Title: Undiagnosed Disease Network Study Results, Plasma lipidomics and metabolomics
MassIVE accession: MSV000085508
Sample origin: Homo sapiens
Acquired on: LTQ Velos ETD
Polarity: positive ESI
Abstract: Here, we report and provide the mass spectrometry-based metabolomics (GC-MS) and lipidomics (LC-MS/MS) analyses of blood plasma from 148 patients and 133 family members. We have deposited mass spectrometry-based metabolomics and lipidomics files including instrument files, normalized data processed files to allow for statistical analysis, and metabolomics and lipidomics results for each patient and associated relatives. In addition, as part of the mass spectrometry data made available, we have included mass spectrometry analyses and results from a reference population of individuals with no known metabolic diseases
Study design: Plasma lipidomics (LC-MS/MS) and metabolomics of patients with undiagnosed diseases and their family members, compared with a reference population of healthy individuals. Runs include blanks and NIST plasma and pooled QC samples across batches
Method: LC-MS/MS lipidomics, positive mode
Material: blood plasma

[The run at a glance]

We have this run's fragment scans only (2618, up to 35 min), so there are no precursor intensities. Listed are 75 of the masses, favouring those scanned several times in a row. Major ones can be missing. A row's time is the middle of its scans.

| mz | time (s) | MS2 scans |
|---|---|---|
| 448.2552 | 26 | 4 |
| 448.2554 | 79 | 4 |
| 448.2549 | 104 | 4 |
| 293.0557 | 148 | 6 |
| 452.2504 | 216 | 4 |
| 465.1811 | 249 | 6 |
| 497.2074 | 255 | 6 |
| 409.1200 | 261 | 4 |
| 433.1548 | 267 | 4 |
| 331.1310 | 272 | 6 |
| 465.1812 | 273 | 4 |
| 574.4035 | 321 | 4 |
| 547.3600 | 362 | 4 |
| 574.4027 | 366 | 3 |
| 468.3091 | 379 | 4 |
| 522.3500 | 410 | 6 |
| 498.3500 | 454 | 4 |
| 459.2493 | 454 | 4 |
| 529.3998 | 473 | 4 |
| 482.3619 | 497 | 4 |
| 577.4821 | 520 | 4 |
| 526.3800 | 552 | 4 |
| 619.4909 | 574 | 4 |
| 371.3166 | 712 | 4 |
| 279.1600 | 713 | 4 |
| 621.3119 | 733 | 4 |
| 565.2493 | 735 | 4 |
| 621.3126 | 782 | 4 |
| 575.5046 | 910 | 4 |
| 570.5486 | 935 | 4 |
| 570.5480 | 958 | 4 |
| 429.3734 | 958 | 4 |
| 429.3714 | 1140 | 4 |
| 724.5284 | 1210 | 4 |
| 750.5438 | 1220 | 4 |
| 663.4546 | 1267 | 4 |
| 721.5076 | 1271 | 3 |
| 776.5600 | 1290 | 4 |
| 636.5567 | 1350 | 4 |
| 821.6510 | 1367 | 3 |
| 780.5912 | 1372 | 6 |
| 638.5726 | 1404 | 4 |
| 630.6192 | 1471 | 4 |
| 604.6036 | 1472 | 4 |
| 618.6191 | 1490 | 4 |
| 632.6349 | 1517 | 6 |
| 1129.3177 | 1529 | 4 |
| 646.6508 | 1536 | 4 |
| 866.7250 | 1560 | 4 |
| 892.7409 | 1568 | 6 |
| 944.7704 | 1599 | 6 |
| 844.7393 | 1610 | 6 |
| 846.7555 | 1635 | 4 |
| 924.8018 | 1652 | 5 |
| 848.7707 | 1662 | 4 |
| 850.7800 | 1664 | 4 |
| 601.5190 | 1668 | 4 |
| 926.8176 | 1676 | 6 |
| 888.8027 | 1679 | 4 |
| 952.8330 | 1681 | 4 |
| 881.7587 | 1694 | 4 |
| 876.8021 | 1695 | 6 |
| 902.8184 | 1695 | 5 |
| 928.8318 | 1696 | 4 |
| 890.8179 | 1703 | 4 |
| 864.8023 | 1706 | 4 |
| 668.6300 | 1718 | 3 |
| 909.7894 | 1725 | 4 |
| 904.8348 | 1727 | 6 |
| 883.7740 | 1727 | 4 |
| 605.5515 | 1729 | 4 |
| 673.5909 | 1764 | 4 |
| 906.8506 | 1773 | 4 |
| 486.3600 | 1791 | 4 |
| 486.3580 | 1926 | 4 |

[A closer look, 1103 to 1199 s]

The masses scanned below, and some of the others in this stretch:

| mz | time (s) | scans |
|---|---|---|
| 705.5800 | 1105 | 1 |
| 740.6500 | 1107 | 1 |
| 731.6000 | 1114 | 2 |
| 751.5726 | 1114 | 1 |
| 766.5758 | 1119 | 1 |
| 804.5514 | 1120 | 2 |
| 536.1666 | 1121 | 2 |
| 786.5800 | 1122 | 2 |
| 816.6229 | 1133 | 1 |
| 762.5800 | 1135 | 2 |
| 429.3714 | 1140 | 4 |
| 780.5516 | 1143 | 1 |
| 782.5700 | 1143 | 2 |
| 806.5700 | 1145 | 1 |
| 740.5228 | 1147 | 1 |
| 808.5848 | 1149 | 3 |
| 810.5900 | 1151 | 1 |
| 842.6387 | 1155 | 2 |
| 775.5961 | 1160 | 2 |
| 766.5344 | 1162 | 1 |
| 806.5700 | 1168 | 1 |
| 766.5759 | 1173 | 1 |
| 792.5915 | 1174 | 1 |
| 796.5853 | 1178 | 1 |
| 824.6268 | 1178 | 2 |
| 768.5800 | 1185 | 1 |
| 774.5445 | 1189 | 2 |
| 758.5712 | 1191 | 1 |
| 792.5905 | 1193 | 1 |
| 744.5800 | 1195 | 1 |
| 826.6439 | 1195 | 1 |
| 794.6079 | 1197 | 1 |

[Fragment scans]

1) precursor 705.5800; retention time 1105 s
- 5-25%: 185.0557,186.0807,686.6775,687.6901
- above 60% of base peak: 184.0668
Best ion formula, uncertain: C40H82O7P+. A better scan would help confirm this. Some main peaks are unassigned, so the spectrum may be mixed.

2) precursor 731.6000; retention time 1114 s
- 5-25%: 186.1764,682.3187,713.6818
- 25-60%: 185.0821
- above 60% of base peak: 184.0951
Best ion formula, uncertain: C41H82N2O6P+. What was isolated is the M+2 isotope of that ion.

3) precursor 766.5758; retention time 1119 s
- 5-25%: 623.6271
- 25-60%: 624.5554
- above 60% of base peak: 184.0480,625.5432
Best ion formula, uncertain: C44H81NO7P+.

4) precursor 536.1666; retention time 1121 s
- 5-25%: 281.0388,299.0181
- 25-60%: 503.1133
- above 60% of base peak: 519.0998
Likely siloxane background ion. A better scan would help confirm this. Estimated probability 0.93.

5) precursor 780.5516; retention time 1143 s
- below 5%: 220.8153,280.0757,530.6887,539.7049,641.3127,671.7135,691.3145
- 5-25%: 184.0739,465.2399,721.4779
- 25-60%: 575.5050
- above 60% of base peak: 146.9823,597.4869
Ion C42H80NNaO8P+, likely [M+Na]+ of C42H80NO8P; structure open. Estimated probability 0.82. Likely class: Glycerophospholipids.
Assigned peaks: 146.9823 C2H5NaO4P+; 465.2399 C23H39NaO6P+; 721.4779 C39H71NaO8P+

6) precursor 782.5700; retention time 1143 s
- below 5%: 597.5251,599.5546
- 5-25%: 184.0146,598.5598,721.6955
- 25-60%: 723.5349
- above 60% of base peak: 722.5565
Best ion formula, uncertain: C44H81NO8P+. A better scan would help confirm this.

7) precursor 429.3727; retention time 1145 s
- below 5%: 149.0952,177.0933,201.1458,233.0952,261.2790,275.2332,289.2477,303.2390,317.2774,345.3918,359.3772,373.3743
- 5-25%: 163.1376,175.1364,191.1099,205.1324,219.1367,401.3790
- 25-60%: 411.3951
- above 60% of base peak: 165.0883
Best ion formula, uncertain: C29H49O2+. Some main peaks are unassigned, so the spectrum may be mixed.

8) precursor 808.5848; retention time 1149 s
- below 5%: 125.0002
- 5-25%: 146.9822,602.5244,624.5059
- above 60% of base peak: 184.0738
A weak lead: PC 38:5, C46H82NO8P, [M+H]+. Estimated probability 0.56.
Assigned peaks: 125.0002 C2H6O4P+; 184.0738 C5H15NO4P+

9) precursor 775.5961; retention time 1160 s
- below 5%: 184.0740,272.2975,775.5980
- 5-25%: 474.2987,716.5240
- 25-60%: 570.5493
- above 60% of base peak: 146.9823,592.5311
Best ion formula, uncertain: C42H84N2O8P+. A better scan would help confirm this. Estimated probability 0.80.
Assigned peaks: 474.2987 C24H45NO6P+; 592.5311 C37H70NO4+; 716.5240 C39H75NO8P+; 775.5980 C42H84N2O8P+ precursor

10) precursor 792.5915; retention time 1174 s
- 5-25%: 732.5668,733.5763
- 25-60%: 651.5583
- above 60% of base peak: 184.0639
Best ion formula, uncertain: C46H83NO7P+. A better scan would help confirm this.

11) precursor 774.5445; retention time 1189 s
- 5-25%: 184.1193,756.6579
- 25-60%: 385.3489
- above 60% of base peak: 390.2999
Best ion formula, uncertain: C45H77NO7P+. A better scan would help confirm this. Estimated probability 0.77.
Assigned peaks: 385.3489 C27H45O+; 390.2999 C24H40NO3+

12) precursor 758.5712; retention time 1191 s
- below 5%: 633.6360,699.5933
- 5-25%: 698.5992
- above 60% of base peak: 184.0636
Best ion formula, uncertain: C42H81NO8P+. A better scan would help confirm this.

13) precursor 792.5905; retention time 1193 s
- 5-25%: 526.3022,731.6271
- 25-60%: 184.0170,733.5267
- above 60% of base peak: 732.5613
Best ion formula, uncertain: C46H83NO7P+. A better scan would help confirm this. Some main peaks are unassigned, so the spectrum may be mixed.

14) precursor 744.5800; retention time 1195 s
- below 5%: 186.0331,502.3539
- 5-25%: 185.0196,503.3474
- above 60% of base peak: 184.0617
Best ion formula, uncertain: C42H81NO7P+. What was isolated is the M+2 isotope of that ion. Estimated probability 0.54.

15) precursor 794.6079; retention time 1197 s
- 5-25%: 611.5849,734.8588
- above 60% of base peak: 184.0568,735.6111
The ion is C46H85NO7P+. A better scan would help confirm this.

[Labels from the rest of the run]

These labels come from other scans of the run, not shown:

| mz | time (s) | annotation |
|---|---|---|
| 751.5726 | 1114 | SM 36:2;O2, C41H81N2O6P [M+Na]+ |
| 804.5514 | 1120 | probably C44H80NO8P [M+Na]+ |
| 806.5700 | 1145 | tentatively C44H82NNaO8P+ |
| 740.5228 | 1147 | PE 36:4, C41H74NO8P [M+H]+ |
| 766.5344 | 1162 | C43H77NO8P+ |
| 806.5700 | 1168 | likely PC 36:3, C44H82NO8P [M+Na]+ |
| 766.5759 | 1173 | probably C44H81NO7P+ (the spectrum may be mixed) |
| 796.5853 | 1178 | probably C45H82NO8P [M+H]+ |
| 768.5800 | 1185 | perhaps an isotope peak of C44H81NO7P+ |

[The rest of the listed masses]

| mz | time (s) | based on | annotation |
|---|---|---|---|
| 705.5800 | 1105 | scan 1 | tentatively C40H82O7P+ (the spectrum may be mixed) |
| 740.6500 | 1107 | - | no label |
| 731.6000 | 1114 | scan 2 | perhaps an isotope peak of C41H82N2O6P+ |
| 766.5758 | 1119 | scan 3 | tentatively C44H81NO7P+ |
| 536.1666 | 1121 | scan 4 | probably a siloxane background ion |
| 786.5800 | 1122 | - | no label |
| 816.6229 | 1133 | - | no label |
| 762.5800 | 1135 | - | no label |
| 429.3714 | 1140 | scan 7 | tentatively C29H49O2+ (the spectrum may be mixed) |
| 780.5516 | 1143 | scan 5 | probably C42H80NO8P [M+Na]+ |
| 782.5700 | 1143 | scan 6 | tentatively C44H81NO8P+ |
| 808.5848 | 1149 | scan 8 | tentatively PC 38:5, C46H82NO8P [M+H]+ |
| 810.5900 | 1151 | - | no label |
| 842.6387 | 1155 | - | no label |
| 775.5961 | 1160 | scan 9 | tentatively C42H84N2O8P+ |
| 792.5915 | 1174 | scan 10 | tentatively C46H83NO7P+ |
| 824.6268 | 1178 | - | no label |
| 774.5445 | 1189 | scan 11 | tentatively C45H77NO7P+ |
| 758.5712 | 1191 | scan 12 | tentatively C42H81NO8P+ |
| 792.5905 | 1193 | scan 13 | tentatively C46H83NO7P+ (the spectrum may be mixed) |
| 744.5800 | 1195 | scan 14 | perhaps an isotope peak of C42H81NO7P+ |
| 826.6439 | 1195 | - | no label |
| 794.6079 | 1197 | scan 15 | probably C46H85NO7P+ |